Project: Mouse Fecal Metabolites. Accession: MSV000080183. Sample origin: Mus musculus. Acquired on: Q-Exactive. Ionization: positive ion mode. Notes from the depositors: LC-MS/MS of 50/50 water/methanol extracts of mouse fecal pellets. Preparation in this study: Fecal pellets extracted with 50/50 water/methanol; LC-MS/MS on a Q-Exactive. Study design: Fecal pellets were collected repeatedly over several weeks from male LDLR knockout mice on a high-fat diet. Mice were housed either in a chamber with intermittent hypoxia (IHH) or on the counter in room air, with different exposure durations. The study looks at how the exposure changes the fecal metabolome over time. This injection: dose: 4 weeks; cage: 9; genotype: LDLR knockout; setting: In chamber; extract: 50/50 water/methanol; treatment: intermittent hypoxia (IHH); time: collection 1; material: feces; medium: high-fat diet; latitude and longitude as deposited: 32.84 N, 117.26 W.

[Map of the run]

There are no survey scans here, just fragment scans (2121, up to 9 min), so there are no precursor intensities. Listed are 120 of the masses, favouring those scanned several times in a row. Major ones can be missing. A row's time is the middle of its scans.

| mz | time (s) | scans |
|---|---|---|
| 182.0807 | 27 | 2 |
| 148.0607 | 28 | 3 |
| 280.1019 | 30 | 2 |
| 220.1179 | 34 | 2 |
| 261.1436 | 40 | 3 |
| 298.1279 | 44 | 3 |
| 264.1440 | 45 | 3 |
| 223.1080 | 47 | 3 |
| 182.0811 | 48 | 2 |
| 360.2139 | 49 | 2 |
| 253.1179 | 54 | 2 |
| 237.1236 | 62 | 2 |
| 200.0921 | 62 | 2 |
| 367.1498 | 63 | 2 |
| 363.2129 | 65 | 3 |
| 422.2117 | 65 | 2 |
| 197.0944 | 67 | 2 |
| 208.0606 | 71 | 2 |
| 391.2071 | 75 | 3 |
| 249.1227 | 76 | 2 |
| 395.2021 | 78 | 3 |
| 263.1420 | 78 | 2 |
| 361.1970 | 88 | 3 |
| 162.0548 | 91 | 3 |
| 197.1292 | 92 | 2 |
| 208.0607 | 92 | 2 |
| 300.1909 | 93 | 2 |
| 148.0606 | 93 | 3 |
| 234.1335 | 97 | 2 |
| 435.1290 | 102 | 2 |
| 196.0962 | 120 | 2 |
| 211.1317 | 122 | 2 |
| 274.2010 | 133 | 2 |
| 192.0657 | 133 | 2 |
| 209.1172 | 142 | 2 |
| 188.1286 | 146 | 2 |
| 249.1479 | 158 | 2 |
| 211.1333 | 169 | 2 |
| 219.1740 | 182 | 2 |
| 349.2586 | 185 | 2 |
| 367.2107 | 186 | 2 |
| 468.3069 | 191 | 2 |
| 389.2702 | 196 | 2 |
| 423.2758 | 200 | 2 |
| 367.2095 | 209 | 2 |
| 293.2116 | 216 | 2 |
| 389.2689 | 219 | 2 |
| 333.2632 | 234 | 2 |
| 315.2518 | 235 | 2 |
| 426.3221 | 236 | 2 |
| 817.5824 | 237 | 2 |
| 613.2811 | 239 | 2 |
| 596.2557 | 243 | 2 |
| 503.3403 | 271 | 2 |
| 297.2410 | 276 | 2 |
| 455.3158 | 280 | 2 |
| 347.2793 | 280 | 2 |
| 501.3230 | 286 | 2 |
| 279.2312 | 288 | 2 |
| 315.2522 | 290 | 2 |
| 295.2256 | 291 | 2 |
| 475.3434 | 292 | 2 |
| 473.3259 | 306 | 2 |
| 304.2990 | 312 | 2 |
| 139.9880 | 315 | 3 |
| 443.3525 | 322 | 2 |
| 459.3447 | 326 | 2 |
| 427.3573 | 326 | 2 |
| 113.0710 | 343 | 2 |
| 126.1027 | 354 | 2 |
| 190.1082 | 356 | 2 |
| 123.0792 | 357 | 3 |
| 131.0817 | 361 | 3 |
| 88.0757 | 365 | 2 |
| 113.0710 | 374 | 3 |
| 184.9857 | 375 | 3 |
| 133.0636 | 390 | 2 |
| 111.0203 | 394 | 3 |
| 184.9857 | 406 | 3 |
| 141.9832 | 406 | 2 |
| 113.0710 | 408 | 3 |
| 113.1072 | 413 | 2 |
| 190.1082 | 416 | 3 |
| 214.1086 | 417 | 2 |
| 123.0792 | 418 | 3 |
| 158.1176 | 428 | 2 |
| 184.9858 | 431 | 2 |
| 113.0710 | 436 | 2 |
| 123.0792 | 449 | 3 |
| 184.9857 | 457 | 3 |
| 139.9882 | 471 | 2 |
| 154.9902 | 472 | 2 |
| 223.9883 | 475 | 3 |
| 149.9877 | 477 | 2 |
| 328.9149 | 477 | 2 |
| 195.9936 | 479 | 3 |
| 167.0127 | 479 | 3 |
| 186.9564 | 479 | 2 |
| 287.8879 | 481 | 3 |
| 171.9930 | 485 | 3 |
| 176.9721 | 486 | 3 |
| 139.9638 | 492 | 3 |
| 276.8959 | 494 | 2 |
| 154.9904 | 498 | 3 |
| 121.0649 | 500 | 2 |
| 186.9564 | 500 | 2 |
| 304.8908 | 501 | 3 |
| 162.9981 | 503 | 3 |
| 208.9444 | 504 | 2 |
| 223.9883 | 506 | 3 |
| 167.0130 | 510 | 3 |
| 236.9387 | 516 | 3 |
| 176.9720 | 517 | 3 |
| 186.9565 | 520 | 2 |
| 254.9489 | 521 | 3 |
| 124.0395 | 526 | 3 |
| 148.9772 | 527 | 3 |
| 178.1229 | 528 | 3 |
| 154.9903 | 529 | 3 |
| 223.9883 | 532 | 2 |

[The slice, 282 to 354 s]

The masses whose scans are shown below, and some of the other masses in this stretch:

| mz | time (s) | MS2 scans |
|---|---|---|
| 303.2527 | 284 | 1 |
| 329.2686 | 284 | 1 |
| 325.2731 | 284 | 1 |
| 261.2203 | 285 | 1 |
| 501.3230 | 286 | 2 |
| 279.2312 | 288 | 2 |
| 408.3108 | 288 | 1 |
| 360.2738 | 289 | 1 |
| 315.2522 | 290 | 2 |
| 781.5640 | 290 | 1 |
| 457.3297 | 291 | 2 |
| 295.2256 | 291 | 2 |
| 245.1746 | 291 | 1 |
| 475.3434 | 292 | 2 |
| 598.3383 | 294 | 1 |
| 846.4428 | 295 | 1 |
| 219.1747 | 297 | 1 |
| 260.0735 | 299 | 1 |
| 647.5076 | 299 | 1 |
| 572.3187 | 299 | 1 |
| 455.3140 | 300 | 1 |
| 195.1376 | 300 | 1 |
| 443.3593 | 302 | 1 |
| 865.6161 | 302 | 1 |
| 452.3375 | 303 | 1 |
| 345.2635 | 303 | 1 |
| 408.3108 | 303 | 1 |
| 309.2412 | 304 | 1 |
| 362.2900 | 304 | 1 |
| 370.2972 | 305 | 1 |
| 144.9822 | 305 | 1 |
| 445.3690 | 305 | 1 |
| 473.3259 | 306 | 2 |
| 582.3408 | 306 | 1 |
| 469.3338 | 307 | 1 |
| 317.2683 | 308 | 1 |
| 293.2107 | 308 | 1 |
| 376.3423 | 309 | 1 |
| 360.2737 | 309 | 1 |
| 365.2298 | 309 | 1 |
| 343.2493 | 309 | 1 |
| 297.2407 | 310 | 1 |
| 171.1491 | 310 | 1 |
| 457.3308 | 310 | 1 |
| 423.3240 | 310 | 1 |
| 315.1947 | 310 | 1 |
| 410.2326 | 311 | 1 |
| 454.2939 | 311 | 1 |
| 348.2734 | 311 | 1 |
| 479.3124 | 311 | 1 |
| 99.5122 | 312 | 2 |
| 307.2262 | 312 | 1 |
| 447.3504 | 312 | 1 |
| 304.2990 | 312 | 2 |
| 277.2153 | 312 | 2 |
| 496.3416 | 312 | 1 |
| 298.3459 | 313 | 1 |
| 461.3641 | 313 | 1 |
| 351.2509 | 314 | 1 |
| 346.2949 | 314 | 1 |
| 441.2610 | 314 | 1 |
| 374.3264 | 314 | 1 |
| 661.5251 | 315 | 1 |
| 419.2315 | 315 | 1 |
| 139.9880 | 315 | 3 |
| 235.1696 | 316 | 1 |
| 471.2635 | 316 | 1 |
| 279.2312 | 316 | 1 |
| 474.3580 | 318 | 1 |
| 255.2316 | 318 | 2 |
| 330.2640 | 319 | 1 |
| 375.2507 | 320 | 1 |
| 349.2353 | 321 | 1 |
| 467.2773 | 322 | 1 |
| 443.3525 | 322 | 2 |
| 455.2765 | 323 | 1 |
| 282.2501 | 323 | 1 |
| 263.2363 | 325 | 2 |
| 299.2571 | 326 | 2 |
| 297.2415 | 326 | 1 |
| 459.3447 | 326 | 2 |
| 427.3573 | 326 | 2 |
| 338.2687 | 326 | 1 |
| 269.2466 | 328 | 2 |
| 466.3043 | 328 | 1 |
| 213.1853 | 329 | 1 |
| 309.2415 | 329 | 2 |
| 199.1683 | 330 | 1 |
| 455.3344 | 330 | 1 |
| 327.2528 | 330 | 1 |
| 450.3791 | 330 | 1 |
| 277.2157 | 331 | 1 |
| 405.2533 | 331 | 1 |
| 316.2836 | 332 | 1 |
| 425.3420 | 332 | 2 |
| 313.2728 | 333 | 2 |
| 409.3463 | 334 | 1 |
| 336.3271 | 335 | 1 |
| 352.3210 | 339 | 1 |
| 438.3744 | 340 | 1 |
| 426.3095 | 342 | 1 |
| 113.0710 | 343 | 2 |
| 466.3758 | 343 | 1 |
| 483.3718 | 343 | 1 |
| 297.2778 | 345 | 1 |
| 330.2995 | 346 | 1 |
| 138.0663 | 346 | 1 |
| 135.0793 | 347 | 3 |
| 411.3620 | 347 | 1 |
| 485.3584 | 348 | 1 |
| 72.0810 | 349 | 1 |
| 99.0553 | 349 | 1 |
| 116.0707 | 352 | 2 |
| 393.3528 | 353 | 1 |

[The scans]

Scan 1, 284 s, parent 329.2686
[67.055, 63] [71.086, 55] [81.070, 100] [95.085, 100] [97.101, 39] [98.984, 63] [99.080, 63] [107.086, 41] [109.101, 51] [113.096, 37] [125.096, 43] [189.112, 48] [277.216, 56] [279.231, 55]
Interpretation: Tentatively the lipid FA 18:1;O2 methyl ester (C19H36O4, [M+H]+). Confidence 0.56.
Fragment ions:
  67.055 = C5H7+
  71.086 = C5H11+
  81.070 = C6H9+
  95.085 = C7H11+
  97.101 = C7H13+
  99.080 = C6H11O+
  107.086 = C8H11+
  109.101 = C8H13+
  113.096 = C7H13O+
  125.096 = C8H13O+
  189.112 = C9H17O4+
  277.216 = C18H29O2+
  279.231 = C18H31O2+

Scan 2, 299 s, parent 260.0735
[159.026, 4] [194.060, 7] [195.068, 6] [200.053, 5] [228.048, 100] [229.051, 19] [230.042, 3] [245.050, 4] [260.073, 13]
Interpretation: Ion C14H14NO2S+, likely [M+H]+ of C14H13NO2S; structure open. Confidence 0.83.
Structure candidates for C14H13NO2S [M+H]+, most likely first:
  COC(=O)C1=CSC(C)c2c1[nH]c1ccccc21: 12%
  not listed: 88%
Fragment ions:
  159.026 = C10H7S+
  194.060 = C13H8NO+
  200.053 = C12H10NS+ (loss of C2H4O2)
  228.048 = C13H10NOS+ (loss of CH4O)
  260.073 = C14H14NO2S+ (precursor)

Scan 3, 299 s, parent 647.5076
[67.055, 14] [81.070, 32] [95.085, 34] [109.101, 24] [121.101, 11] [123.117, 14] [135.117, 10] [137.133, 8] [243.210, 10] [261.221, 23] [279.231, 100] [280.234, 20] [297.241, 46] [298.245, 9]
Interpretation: Candidate ion formulas, none certain: C36H71O9+ 0.54. The first would be C36H70O9 as [M+H]+. Under C36H71O9+: assigned product ions: 297.241 C18H33O3+, 279.231 C18H31O2+, 261.221 C18H29O+, 243.210 C18H27+, 137.133 C10H17+, 135.117 C10H15+, 123.117 C9H15+, 109.101 C8H13+, 95.085 C7H11+, 81.070 C6H9+, 67.055 C5H7+. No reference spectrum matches.

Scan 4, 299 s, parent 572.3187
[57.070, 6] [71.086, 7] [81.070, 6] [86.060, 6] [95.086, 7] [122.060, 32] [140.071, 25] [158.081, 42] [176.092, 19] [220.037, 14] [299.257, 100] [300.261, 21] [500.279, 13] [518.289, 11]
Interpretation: Losses from the precursor: 3 H2O to 518.289. Low-mass fragments fit 95.086 C7H11+, 86.060 C4H8NO+, 81.070 C6H9+, 71.086 C5H11+, 57.070 C4H9+. No formula scored well. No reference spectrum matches.

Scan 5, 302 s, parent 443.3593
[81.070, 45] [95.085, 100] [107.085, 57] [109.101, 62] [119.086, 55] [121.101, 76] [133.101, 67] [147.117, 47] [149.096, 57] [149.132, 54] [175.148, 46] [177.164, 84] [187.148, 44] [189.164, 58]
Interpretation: The ion is C25H48NO5+. The selected precursor is its M+1 isotope peak. Confidence 0.93.

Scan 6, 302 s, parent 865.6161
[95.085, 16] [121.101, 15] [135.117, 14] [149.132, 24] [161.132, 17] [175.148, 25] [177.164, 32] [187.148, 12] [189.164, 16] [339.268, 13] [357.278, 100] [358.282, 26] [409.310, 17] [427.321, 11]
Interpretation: Low-mass fragments fit 161.132 C12H17+, 149.132 C11H17+, 135.117 C10H15+, 95.085 C7H11+. No formula scored well. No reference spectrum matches.

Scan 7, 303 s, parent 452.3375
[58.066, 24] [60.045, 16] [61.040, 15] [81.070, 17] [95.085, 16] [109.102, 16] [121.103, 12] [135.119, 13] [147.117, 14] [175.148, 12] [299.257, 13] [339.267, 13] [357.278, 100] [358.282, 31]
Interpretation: Tentative composition C26H46NO5+. Confidence 0.58. Likely class: Steroids and steroid derivatives.
Fragment ions:
  81.070 = C6H9+
  95.085 = C7H11+
  109.102 = C8H13+
  147.117 = C11H15+
  175.148 = C13H19+
  299.257 = C18H35O3+
  339.267 = C24H35O+
  357.278 = C24H37O2+

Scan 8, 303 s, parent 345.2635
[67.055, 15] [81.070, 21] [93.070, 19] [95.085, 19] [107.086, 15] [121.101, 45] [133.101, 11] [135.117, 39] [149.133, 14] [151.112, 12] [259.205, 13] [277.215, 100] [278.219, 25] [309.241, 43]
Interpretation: Tentatively the lipid FA 18:1;O3 methyl ester (C19H36O5, [M+H]+). Confidence 0.52.
Fragment ions:
  67.055 = C5H7+
  81.070 = C6H9+
  93.070 = C7H9+
  95.085 = C7H11+
  107.086 = C8H11+
  133.101 = C10H13+
  135.117 = C10H15+
  149.133 = C11H17+
  151.112 = C10H15O+
  259.205 = C18H27O+
  277.215 = C18H29O2+
  309.241 = C19H33O3+ (loss of 2 H2O)

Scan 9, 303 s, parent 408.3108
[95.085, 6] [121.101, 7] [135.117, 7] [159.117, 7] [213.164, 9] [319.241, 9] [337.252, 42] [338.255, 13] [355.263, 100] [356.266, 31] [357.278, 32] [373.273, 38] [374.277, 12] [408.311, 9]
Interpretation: Tentatively 7alpha-hydroxy-3-oxo-5beta-cholan-24-oate, CC(CCC(=O)O)C1CCC2C3C(O)CC4CC(=O)CCC4(C)C3CCC12C or a related isomer (C24H38O4, [M+NH4]+). Confidence 0.69. Likely class: Steroids and steroid derivatives.
Structure candidates for C24H38O4 [M+NH4]+, most likely first:
  7alpha-hydroxy-3-oxo-5beta-cholan-24-oate, CC(CCC(=O)O)C1CCC2C3C(O)CC4CC(=O)CCC4(C)C3CCC12C: 42%
  12alpha-hydroxy-3-oxo-5beta-cholan-24-oate, CC(CCC(=O)O)C1CCC2C3CCC4CC(=O)CCC4(C)C3CC(O)C12C: 24%
  3beta-Hydroxy-11-oxo-5beta-cholan-24-oic Acid, CC(CCC(=O)O)C1CCC2C3CCC4CC(O)CCC4(C)C3C(=O)CC12C: 6%
  CC(CCC(=O)O)C1CCC2C3CC(=O)C4CC(O)CCC4(C)C3CCC12C: 5%
  not listed: 23%
Fragment ions:
  95.085 = C7H11+
  135.117 = C10H15+
  159.117 = C12H15+
  213.164 = C16H21+
  319.241 = C24H31+
  337.252 = C24H33O+
  355.263 = C24H35O2+ (loss of 2 H2O + NH3)
  373.273 = C24H37O3+ (loss of H2O + NH3)
  408.311 = C24H42NO4+ (precursor)

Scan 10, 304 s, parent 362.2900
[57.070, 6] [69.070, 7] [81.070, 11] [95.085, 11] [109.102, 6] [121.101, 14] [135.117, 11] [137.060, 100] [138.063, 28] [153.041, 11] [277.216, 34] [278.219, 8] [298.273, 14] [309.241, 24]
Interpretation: Comes out with scan 8, and the two masses fit one molecule, C19H36O5, as [M+H]+ there and [M+NH4]+ here. Tentatively the lipid FA 18:1;O3 methyl ester (C19H36O5, [M+NH4]+). Confidence 0.70.
Fragment ions:
  57.070 = C4H9+
  69.070 = C5H9+
  81.070 = C6H9+
  95.085 = C7H11+
  109.102 = C8H13+
  135.117 = C10H15+
  137.060 = C8H9O2+
  277.216 = C18H29O2+
  298.273 = C18H36NO2+ (loss of CH2O2 + H2O)
  309.241 = C19H33O3+ (loss of 2 H2O + NH3)

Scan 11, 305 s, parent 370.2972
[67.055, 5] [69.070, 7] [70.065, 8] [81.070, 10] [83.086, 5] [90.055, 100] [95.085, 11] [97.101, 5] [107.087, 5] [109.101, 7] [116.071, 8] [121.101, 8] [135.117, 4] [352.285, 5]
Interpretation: The ion is C21H40NO4+. Confidence 1.00. Likely class: Carboxylic acids and derivatives.
Fragment ions:
  67.055 = C5H7+
  69.070 = C5H9+
  70.065 = C4H8N+
  81.070 = C6H9+
  83.086 = C6H11+
  90.055 = C3H8NO2+
  95.085 = C7H11+
  97.101 = C7H13+
  107.087 = C8H11+
  109.101 = C8H13+
  116.071 = C5H10NO2+
  135.117 = C10H15+
  352.285 = C21H38NO3+ (loss of H2O)

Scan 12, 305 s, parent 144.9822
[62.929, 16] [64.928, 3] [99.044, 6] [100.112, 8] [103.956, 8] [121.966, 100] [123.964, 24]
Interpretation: Reads as inorganic or metal-containing ion. Confidence 0.80.

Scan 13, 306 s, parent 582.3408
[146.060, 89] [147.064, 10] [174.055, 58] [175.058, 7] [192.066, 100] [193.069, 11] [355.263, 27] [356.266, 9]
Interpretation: Ion C34H48NO7+, likely [M+H]+ of C34H47NO7; structure open. Confidence 0.90. Likely class: Steroids and steroid derivatives. This scan alone may not settle the call.
Structure candidates for C34H47NO7 [M+H]+, most likely first:
  CC(CCC(=O)O)C1CCC2C3C(O)CC4CC(OC(=O)CC5C(=O)Nc6ccccc65)CCC4(C)C3CC(O)C12C (in silico): 13%
  not listed: 87%
Fragment ions:
  146.060 = C9H8NO+
  174.055 = C10H8NO2+
  192.066 = C10H10NO3+
  355.263 = C24H35O2+

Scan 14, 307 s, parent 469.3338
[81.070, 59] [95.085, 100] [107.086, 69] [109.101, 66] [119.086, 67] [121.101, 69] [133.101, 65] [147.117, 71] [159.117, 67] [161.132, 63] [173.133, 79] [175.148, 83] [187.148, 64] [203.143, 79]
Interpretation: Low-mass fragments fit 173.133 C13H17+, 161.132 C12H17+, 159.117 C12H15+, 147.117 C11H15+, 133.101 C10H13+, 119.086 C9H11+, 109.101 C8H13+, 107.086 C8H11+, 95.085 C7H11+, 81.070 C6H9+. No formula scored well. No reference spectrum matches.

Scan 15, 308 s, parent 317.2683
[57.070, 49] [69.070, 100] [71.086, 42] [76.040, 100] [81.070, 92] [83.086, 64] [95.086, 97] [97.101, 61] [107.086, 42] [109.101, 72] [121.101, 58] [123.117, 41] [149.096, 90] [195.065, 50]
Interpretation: [M+H]+ of C18H36O4; probably 9,10-Dihydroxystearic acid, CCCCCCCCC(O)C(O)CCCCCCCC(=O)O or a near isomer. Confidence 0.78. Likely class: Fatty Acyls.
Fragment ions:
  57.070 = C4H9+
  69.070 = C5H9+
  71.086 = C5H11+
  81.070 = C6H9+
  83.086 = C6H11+
  95.086 = C7H11+
  97.101 = C7H13+
  107.086 = C8H11+
  109.101 = C8H13+
  123.117 = C9H15+
  149.096 = C10H13O+

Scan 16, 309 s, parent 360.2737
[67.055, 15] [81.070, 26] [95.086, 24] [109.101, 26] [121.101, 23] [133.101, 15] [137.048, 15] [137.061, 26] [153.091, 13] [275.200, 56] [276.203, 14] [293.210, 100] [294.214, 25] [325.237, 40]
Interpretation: Ion C19H38NO5+, likely [M+NH4]+ of C19H34O5; structure open. Confidence 0.96.
Fragment ions:
  67.055 = C5H7+
  81.070 = C6H9+
  95.086 = C7H11+
  109.101 = C8H13+
  133.101 = C10H13+
  153.091 = C9H13O2+
  275.200 = C18H27O2+
  293.210 = C18H29O3+
  325.237 = C19H33O4+ (loss of H2O + NH3)

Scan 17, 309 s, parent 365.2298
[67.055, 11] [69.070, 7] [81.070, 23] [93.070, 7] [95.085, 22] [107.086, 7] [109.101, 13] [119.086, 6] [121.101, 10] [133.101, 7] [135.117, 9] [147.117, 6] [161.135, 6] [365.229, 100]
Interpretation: Comes out with scan 16, and the two masses fit one molecule, C19H34O5, as [M+NH4]+ there and [M+Na]+ here. Without that clue: Low-mass fragments fit 147.117 C11H15+, 135.117 C10H15+, 133.101 C10H13+, 119.086 C9H11+, 109.101 C8H13+, 107.086 C8H11+, 95.085 C7H11+, 93.070 C7H9+, 81.070 C6H9+, 69.070 C5H9+, 67.055 C5H7+. No formula scored well. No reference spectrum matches.

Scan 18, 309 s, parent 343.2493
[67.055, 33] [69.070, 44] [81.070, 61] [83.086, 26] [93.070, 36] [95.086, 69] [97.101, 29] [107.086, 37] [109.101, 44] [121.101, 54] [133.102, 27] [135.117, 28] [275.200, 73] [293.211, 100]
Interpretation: Appears at about the same time as scan 16, and together they fit one molecule, C19H34O5, as [M+NH4]+ there and [M+H]+ here. So this ion is probably C19H35O5+.
Structure candidates for C19H34O5 [M+H]+, most likely first:
  13-Hydroxy-9-methoxy-10-oxo-11-octadecenoic acid, CCCCCC(O)C=CC(=O)C(CCCCCCCC(=O)O)OC: 9%
  not listed: 91%
Fragment ions:
  67.055 = C5H7+
  69.070 = C5H9+
  81.070 = C6H9+
  83.086 = C6H11+
  93.070 = C7H9+
  95.086 = C7H11+
  97.101 = C7H13+
  107.086 = C8H11+
  109.101 = C8H13+
  133.102 = C10H13+
  135.117 = C10H15+
  275.200 = C18H27O2+
  293.211 = C18H29O3+

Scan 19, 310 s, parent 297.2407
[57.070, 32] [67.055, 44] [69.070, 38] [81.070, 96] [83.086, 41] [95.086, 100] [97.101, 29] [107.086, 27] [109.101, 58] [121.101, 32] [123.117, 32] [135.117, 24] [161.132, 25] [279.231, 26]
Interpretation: Tentatively the lipid FA 18:1;O2 (C18H34O4, [M+H-H2O]+). Confidence 0.54.
Fragment ions:
  57.070 = C4H9+
  67.055 = C5H7+
  69.070 = C5H9+
  81.070 = C6H9+
  83.086 = C6H11+
  95.086 = C7H11+
  97.101 = C7H13+
  107.086 = C8H11+
  109.101 = C8H13+
  123.117 = C9H15+
  135.117 = C10H15+
  161.132 = C12H17+
  279.231 = C18H31O2+ (loss of H2O)

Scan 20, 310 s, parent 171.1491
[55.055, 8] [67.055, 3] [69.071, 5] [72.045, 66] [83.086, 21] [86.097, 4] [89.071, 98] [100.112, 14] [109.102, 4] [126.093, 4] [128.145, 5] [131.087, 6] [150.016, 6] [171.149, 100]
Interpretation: Tentatively 3-Cyclohexyl-1,1-dimethylurea, CN(C)C(=O)NC1CCCCC1 (C9H18N2O, [M+H]+). Confidence 0.64.
Structure candidates for C9H18N2O [M+H]+, most likely first:
  3-Cyclohexyl-1,1-dimethylurea, CN(C)C(=O)NC1CCCCC1: 64%
  not listed: 36%
Fragment ions:
  55.055 = C4H7+
  69.071 = C5H9+
  72.045 = C3H6NO+ (loss of C6H13N)
  83.086 = C6H11+ (loss of C3H8N2O)
  86.097 = C5H12N+ (loss of C4H7NO)
  89.071 = C3H9N2O+ (loss of C6H10)
  100.112 = C6H14N+ (loss of C3H5NO)
  109.102 = C8H13+ (loss of CH6N2O)
  171.149 = C9H19N2O+ (precursor)

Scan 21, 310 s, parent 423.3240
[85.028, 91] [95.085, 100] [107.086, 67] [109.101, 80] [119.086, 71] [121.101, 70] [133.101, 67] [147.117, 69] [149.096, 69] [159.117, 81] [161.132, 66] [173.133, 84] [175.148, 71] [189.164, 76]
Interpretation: Low-mass fragments fit 173.133 C13H17+, 161.132 C12H17+, 159.117 C12H15+, 147.117 C11H15+, 133.101 C10H13+, 119.086 C9H11+, 109.101 C8H13+, 107.086 C8H11+, 95.085 C7H11+, 85.028 C4H5O2+. Candidate ion formulas, none certain: C24H43N2O4+ 0.10. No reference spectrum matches.

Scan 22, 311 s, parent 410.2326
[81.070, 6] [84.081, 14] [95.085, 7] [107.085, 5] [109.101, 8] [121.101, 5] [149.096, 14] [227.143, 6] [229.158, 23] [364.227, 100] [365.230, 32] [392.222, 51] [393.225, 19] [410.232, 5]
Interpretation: Tentative composition C25H32NO4+. Confidence 0.50.
Fragment ions:
  81.070 = C6H9+
  84.081 = C5H10N+
  95.085 = C7H11+
  107.085 = C8H11+
  109.101 = C8H13+
  149.096 = C10H13O+
  227.143 = C16H19O+
  229.158 = C16H21O+
  364.227 = C24H30NO2+ (loss of CH2O2)
  392.222 = C25H30NO3+ (loss of H2O)
  410.232 = C25H32NO4+ (precursor)

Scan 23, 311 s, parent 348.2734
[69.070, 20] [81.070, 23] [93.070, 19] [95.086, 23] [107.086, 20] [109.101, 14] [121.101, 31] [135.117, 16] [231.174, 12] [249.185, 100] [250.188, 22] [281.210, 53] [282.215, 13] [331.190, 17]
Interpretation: Ion C18H38NO5+, likely [M+NH4]+ of C18H34O5; structure open. Confidence 0.94. Likely class: Fatty Acyls.
Structure candidates for C18H34O5 [M+NH4]+, most likely first:
  COC(=O)CCCCCCCC(O)CCCCCCC(=O)OC (in silico): 11%
  COC(=O)CCCCCCCCC(O)CCCCCC(=O)OC (in silico): 3%
  not listed: 86%
Fragment ions:
  69.070 = C5H9+
  81.070 = C6H9+
  93.070 = C7H9+
  95.086 = C7H11+
  107.086 = C8H11+
  109.101 = C8H13+
  135.117 = C10H15+
  231.174 = C16H23O+
  249.185 = C16H25O2+
  281.210 = C17H29O3+

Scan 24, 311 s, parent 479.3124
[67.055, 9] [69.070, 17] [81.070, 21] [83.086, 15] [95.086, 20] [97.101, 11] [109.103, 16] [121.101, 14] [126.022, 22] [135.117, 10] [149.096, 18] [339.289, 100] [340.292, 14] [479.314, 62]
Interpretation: The ion is C29H44NaO4+. Another ion of the same compound would help confirm this. Confidence 0.96.
Fragment ions:
  67.055 = C5H7+
  69.070 = C5H9+
  81.070 = C6H9+
  83.086 = C6H11+
  95.086 = C7H11+
  97.101 = C7H13+
  109.103 = C8H13+
  135.117 = C10H15+
  149.096 = C10H13O+
  479.314 = C29H44NaO4+ (precursor)

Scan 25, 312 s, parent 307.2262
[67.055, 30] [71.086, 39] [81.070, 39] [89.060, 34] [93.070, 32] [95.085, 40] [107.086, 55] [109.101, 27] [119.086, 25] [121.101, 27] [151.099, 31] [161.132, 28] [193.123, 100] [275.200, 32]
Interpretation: Elutes with scan 16, and together they fit one molecule, C19H34O5, as [M+NH4]+ there and [M+H-2H2O]+ here. So this ion is probably C19H31O3+.
Fragment ions:
  67.055 = C5H7+
  71.086 = C5H11+
  81.070 = C6H9+
  93.070 = C7H9+
  95.085 = C7H11+
  107.086 = C8H11+
  109.101 = C8H13+
  119.086 = C9H11+
  161.132 = C12H17+
  193.123 = C12H17O2+

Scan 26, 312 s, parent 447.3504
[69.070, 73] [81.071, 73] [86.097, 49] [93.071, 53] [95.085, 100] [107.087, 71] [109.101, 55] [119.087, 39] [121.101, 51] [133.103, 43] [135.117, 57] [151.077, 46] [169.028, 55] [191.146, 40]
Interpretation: Low-mass fragments fit 135.117 C10H15+, 109.101 C8H13+, 107.087 C8H11+, 95.085 C7H11+, 93.071 C7H9+, 86.097 C5H12N+, 81.071 C6H9+, 69.070 C5H9+. No formula scored well. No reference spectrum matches.

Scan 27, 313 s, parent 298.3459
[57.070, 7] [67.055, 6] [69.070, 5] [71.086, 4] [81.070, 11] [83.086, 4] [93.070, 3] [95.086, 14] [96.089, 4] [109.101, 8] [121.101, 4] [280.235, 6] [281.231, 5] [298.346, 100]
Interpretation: The ion is C20H44N+. This scan alone may not settle the call.

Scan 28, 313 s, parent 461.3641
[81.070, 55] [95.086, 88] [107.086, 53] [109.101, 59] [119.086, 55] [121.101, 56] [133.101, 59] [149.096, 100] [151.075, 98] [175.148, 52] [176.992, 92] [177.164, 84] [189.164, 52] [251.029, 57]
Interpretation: Low-mass fragments fit 133.101 C10H13+, 119.086 C9H11+, 109.101 C8H13+, 107.086 C8H11+, 95.086 C7H11+, 81.070 C6H9+. No formula scored well. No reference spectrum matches.

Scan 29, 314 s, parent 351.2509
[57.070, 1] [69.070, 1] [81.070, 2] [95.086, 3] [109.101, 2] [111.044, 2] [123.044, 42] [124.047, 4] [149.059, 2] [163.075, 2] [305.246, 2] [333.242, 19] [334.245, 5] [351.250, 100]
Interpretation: Losses from the precursor: H2O to 333.242. Candidate ion formulas, none certain: C21H35O4+ 0.73; C19H36NaO4+ 0.12. Under C21H35O4+: assigned ions: 333.242 C21H33O3+, 149.059 C9H9O2+, 123.044 C7H7O2+, 111.044 C6H7O2+, 95.086 C7H11+, 81.070 C6H9+. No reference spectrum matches.

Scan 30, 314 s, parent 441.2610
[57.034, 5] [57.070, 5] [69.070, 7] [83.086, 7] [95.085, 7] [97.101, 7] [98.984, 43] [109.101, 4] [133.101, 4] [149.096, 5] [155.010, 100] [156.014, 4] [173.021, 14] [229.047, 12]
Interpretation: Tentatively the lipid LPG O-14:1 (C20H41O8P, [M+H]+). Confidence 0.62.
Fragment ions:
  57.034 = C3H5O+
  57.070 = C4H9+
  69.070 = C5H9+
  83.086 = C6H11+
  95.085 = C7H11+
  97.101 = C7H13+
  98.984 = H4O4P+
  109.101 = C8H13+
  133.101 = C10H13+
  149.096 = C10H13O+
  155.010 = C3H8O5P+
  173.021 = C3H10O6P+
  229.047 = C6H14O7P+

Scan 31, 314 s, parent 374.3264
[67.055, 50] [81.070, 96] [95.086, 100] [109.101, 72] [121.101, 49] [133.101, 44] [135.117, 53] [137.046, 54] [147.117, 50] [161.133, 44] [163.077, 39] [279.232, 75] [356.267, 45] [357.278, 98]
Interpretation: Ion C21H44NO4+, likely [M+NH4]+ of C21H40O4; structure open. Confidence 0.87.
Fragment ions:
  67.055 = C5H7+
  81.070 = C6H9+
  95.086 = C7H11+
  109.101 = C8H13+
  133.101 = C10H13+
  135.117 = C10H15+
  147.117 = C11H15+
  161.133 = C12H17+
  279.232 = C18H31O2+

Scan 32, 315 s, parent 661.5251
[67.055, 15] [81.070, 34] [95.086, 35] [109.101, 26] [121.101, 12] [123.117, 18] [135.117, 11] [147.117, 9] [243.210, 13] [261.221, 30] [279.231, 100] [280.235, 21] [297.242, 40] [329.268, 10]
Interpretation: Candidate ion formulas, none certain: C37H73O9+ 0.54. The first would be C37H72O9 as [M+H]+. Under C37H73O9+: assigned product ions: 329.268 C19H37O4+, 297.242 C18H33O3+, 279.231 C18H31O2+, 261.221 C18H29O+, 243.210 C18H27+, 147.117 C11H15+, 135.117 C10H15+, 123.117 C9H15+, 109.101 C8H13+, 95.086 C7H11+, 81.070 C6H9+, 67.055 C5H7+. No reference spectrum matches.

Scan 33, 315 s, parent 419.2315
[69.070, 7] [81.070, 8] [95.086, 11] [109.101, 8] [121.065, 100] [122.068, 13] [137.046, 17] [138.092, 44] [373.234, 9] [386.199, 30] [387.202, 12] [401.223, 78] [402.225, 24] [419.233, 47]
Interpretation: Losses from the precursor: H2O to 401.223. Low-mass fragments fit 109.101 C8H13+, 95.086 C7H11+, 81.070 C6H9+, 69.070 C5H9+. No formula scored well. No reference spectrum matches.

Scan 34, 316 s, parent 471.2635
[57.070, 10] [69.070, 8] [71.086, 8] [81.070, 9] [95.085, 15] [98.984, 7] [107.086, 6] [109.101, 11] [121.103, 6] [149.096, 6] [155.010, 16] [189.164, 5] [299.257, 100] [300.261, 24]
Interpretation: Low-mass fragments fit 109.101 C8H13+, 107.086 C8H11+, 95.085 C7H11+, 81.070 C6H9+, 71.086 C5H11+, 69.070 C5H9+, 57.070 C4H9+. No formula scored well. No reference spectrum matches.

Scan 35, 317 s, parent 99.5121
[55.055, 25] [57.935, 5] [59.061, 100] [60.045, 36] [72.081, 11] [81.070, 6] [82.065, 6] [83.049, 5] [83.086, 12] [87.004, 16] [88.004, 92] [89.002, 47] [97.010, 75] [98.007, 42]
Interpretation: No formula scored well. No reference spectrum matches.

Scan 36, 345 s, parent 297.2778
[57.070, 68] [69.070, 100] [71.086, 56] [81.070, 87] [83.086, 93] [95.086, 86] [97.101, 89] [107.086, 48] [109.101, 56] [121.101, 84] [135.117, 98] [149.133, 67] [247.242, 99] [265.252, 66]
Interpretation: Tentatively the lipid FA 18:1 methyl ester (C19H36O2, [M+H]+). Confidence 0.65.
Fragment ions:
  57.070 = C4H9+
  69.070 = C5H9+
  71.086 = C5H11+
  81.070 = C6H9+
  83.086 = C6H11+
  95.086 = C7H11+
  97.101 = C7H13+
  107.086 = C8H11+
  109.101 = C8H13+
  135.117 = C10H15+
  149.133 = C11H17+
  247.242 = C18H31+
  265.252 = C18H33O+ (loss of CH4O)

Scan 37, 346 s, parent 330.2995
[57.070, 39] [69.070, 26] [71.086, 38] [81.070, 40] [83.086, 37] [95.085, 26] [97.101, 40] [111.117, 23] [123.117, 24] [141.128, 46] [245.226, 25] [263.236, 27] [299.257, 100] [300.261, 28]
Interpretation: Ion C19H40NO3+, likely [M+NH4]+ of C19H36O3; structure open. Confidence 0.88.
Fragment ions:
  57.070 = C4H9+
  69.070 = C5H9+
  71.086 = C5H11+
  81.070 = C6H9+
  83.086 = C6H11+
  95.085 = C7H11+
  97.101 = C7H13+
  111.117 = C8H15+
  123.117 = C9H15+
  141.128 = C9H17O+
  245.226 = C18H29+
  263.236 = C18H31O+
  299.257 = C18H35O3+ (loss of CH5N)

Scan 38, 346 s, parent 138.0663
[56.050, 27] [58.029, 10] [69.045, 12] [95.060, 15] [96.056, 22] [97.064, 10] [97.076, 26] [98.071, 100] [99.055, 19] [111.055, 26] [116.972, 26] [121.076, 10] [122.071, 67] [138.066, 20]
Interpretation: Tentative composition C6H8N3O+. Confidence 0.74.
Fragment ions:
  56.050 = C3H6N+ (loss of C3H2N2O)
  58.029 = C2H4NO+ (loss of C4H4N2)
  69.045 = C3H5N2+ (loss of C3H3NO)
  95.060 = C5H7N2+ (loss of HNCO)
  96.056 = C4H6N3+ (loss of C2H2O)
  99.055 = C4H7N2O+ (loss of C2HN)
  111.055 = C5H7N2O+ (loss of HCN)
  138.066 = C6H8N3O+ (precursor)

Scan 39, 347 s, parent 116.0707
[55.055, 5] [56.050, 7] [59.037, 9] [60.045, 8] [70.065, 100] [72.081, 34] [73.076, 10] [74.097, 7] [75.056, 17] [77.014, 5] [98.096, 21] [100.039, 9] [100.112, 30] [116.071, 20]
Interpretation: [M+H]+ of C5H9NO2, probably Proline, O=C(O)C1CCCN1. Confidence 0.71.
Structure candidates for C5H9NO2 [M+H]+, most likely first:
  Proline, O=C(O)C1CCCN1: 71%
  2-(prop-1-enylamino)acetic acid, CC=CNCC(=O)O: 5%
  not listed: 24%
Fragment ions:
  55.055 = C4H7+ (loss of CH3NO2)
  56.050 = C3H6N+ (loss of C2H4O2)
  60.045 = C2H6NO+ (loss of C3H4O)
  70.065 = C4H8N+ pyrrolinium (proline/pyrrolidine immonium)
  72.081 = C4H10N+ (loss of CO2)
  100.039 = C4H6NO2+ (loss of CH4)
  116.071 = C5H10NO2+ (precursor)

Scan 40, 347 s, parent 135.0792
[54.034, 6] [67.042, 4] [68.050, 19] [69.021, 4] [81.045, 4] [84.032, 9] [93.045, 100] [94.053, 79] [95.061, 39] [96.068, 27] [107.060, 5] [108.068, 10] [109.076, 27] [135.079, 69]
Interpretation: Tentative composition C9H11O+. This scan alone may not settle the call. Much of the strong signal is not assigned to this ion.

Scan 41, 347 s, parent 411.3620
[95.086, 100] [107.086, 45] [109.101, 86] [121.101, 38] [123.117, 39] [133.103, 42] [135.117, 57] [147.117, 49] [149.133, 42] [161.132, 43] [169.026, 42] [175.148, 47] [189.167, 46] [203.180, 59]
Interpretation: Ion C29H47O+, likely [M+H]+ of C29H46O; structure open. Confidence 0.82. Likely class: Steroids and steroid derivatives.
Fragment ions:
  95.086 = C7H11+
  107.086 = C8H11+
  109.101 = C8H13+
  123.117 = C9H15+
  135.117 = C10H15+
  147.117 = C11H15+
  149.133 = C11H17+
  161.132 = C12H17+
  175.148 = C13H19+
  203.180 = C15H23+

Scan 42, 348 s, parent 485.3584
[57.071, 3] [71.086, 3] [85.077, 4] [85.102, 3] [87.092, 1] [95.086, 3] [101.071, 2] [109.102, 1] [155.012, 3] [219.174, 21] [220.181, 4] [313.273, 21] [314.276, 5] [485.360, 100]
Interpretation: Ion C29H50NaO4+, likely [M+Na]+ of C29H50O4; structure open. Confidence 0.88. Likely class: Prenol lipids. Another ion of the same compound would help confirm this.
Fragment ions:
  57.071 = C4H9+
  71.086 = C5H11+
  85.102 = C6H13+
  95.086 = C7H11+
  109.102 = C8H13+
  219.174 = C15H23O+
  313.273 = C19H37O3+
  485.360 = C29H50NaO4+ (precursor)

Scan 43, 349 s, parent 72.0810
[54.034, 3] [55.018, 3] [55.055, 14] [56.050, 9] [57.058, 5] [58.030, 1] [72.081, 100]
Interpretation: Ion C4H10N+, likely [M+H]+ of C4H9N; structure open. Confidence 0.91.
Structure candidates for C4H9N [M+H]+, most likely first:
  Pyrrolidine, C1CCNC1: 26%
  3-Buten-1-amine, C=CCCN: 8%
  cyclopropyl(methanidyl)azanium, [CH2-][NH2+]C1CC1: 3%
  not listed: 63%
Fragment ions:
  55.055 = C4H7+ (loss of NH3)
  56.050 = C3H6N+ (loss of CH4)
  72.081 = C4H10N+ (precursor)

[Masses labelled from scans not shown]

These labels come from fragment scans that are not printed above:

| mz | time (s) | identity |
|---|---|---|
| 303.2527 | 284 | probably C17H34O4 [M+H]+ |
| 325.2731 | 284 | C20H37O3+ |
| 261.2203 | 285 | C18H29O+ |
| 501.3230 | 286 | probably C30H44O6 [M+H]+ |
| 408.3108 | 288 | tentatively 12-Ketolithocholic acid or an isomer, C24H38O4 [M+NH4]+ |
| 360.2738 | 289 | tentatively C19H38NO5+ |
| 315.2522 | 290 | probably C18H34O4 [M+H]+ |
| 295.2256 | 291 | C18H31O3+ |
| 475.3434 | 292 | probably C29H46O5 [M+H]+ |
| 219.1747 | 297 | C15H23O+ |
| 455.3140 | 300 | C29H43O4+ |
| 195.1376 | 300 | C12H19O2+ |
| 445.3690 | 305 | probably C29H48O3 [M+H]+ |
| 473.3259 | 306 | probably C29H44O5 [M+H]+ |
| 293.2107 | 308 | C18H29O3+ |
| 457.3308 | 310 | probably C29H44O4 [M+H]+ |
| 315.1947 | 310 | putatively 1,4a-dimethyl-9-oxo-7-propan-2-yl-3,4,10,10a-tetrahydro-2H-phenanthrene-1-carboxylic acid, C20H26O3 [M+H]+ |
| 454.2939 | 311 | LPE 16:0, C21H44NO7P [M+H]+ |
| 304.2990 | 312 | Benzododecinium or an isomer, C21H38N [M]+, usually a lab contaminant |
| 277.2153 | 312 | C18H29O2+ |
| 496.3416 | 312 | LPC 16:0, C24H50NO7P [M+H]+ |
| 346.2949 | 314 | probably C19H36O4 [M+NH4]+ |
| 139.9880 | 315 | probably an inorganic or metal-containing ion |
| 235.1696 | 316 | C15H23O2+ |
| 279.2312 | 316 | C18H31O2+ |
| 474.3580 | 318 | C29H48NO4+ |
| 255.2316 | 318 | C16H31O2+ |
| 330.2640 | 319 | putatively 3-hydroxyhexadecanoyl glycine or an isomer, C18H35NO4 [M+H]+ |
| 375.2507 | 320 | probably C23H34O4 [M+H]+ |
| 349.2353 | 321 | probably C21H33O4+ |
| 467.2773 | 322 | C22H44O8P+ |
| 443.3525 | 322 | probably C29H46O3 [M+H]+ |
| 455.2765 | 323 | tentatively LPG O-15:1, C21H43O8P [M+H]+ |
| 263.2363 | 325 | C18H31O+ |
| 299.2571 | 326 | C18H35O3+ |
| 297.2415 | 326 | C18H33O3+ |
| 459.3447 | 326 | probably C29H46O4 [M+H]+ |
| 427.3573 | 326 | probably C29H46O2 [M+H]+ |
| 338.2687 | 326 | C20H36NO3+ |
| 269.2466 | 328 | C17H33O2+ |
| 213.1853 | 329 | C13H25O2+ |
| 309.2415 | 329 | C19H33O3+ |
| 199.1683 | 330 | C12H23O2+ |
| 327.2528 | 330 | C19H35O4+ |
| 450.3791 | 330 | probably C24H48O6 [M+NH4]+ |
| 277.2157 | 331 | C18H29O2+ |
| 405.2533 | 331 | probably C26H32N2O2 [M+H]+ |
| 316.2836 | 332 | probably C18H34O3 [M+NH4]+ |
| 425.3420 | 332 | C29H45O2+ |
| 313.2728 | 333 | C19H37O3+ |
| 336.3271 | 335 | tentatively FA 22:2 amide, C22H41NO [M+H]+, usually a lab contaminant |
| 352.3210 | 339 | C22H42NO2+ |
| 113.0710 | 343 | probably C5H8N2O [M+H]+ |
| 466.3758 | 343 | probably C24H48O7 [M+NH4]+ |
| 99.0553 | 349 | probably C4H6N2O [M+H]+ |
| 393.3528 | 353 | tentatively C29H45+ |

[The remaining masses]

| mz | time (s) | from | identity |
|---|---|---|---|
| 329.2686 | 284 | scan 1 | tentatively FA 18:1;O2 methyl ester, C19H36O4 [M+H]+ |
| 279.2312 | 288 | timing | probably [M+H-2H2O]+ of the molecule that gives 315.2522 (C18H34O4) |
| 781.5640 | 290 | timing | probably [2M+H]+ of the molecule that gives 408.3108 (tentatively 12-Ketolithocholic acid or an isomer) |
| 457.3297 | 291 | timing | probably [M+H-H2O]+ of the molecule that gives 475.3434 (C29H46O5) |
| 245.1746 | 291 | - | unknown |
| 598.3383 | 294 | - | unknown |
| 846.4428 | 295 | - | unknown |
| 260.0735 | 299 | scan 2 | probably C14H13NO2S [M+H]+ |
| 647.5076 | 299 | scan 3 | unknown |
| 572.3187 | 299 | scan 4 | unknown |
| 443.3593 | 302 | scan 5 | perhaps an isotope peak of C25H48NO5+ |
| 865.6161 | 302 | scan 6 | unknown |
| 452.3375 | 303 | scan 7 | tentatively C26H46NO5+ |
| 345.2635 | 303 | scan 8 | tentatively FA 18:1;O3 methyl ester, C19H36O5 [M+H]+ |
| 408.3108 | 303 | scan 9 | tentatively 7alpha-hydroxy-3-oxo-5beta-cholan-24-oate or an isomer, C24H38O4 [M+NH4]+ |
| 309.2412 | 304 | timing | probably [M+H-2H2O]+ of the molecule that gives 345.2635 (tentatively FA 18:1;O3 methyl ester) |
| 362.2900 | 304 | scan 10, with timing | probably [M+NH4]+ of the molecule that gives 345.2635 (tentatively FA 18:1;O3 methyl ester) |
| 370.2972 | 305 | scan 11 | C21H40NO4+ |
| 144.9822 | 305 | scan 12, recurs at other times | probably an inorganic or metal-containing ion (perhaps background, or a peak's tail) |
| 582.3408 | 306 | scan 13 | probably C34H47NO7 [M+H]+ |
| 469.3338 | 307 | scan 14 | unknown |
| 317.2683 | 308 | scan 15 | likely 9,10-Dihydroxystearic acid or an isomer, C18H36O4 [M+H]+ |
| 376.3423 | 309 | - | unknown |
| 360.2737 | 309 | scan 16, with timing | probably [M+NH4]+ of the molecule that gives 343.2493 (C19H34O5) |
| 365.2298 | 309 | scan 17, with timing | probably [M+Na]+ of the molecule that gives 343.2493 (C19H34O5) |
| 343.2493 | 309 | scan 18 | probably C19H34O5 [M+H]+ |
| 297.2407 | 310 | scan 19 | tentatively FA 18:1;O2, C18H34O4 [M+H-H2O]+ |
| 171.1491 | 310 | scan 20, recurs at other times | tentatively 3-Cyclohexyl-1,1-dimethylurea, C9H18N2O [M+H]+ (perhaps background, or a peak's tail) |
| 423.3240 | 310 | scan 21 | unknown |
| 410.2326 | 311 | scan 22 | tentatively C25H32NO4+ |
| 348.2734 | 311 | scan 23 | probably C18H34O5 [M+NH4]+ |
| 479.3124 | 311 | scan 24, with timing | probably [M+Na]+ of the molecule that gives 457.3308 (C29H44O4) |
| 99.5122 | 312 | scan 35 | unknown |
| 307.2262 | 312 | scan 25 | C19H31O3+ |
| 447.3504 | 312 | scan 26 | unknown |
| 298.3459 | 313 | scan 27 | probably C20H44N+ |
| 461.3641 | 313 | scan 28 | unknown |
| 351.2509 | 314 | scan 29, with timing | probably [M+Na]+ of the molecule that gives 346.2949 (C19H36O4) |
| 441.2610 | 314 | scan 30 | tentatively LPG O-14:1, C20H41O8P [M+H]+ |
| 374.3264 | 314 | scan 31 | probably C21H40O4 [M+NH4]+ |
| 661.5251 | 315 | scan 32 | unknown |
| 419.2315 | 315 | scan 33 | unknown |
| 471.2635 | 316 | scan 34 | unknown |
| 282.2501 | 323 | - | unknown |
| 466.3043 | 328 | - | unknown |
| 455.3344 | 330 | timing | probably [M+Na]+ of the molecule that gives 450.3791 (C24H48O6) |
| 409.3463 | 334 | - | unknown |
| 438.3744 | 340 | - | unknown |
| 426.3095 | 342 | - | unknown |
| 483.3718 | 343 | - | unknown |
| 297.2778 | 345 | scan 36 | tentatively FA 18:1 methyl ester, C19H36O2 [M+H]+ |
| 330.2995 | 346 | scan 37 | probably C19H36O3 [M+NH4]+ |
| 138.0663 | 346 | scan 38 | tentatively C6H8N3O+ |
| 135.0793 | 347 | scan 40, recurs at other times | tentatively C9H11O+ (the spectrum may be mixed) (perhaps background, or a peak's tail) |
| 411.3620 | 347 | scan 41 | probably C29H46O [M+H]+ |
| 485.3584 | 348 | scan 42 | probably C29H50O4 [M+Na]+ |
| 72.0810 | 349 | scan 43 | probably C4H9N [M+H]+ |
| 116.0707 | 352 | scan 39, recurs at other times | likely Proline, C5H9NO2 [M+H]+ (perhaps background, or a peak's tail) |

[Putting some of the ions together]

- At 288 s, 2 masses probably come from one molecule, tentatively 12-Ketolithocholic acid or an isomer (C24H38O4): 408.3108 [M+NH4]+ and 781.5640 [2M+H]+.
- At 290 s, 2 masses probably come from one molecule, C18H34O4: 315.2522 [M+H]+ and 279.2312 [M+H-2H2O]+.
- At 292 s, 2 masses probably come from one molecule, C29H46O5: 475.3434 [M+H]+ and 457.3297 [M+H-H2O]+.
- At 303 s, 3 masses probably come from one molecule, tentatively FA 18:1;O3 methyl ester (C19H36O5): 345.2635 [M+H]+, 362.2900 [M+NH4]+ and 309.2412 [M+H-2H2O]+.
- At 309 s, 3 masses probably come from one molecule, C19H34O5: 343.2493 [M+H]+, 365.2298 [M+Na]+ and 360.2737 [M+NH4]+.
- At 310 s, 2 masses probably come from one molecule, C29H44O4: 457.3308 [M+H]+ and 479.3124 [M+Na]+.
- At 314 s, 2 masses probably come from one molecule, C19H36O4: 346.2949 [M+NH4]+ and 351.2509 [M+Na]+.
- At 330 s, 2 masses probably come from one molecule, C24H48O6: 450.3791 [M+NH4]+ and 455.3344 [M+Na]+.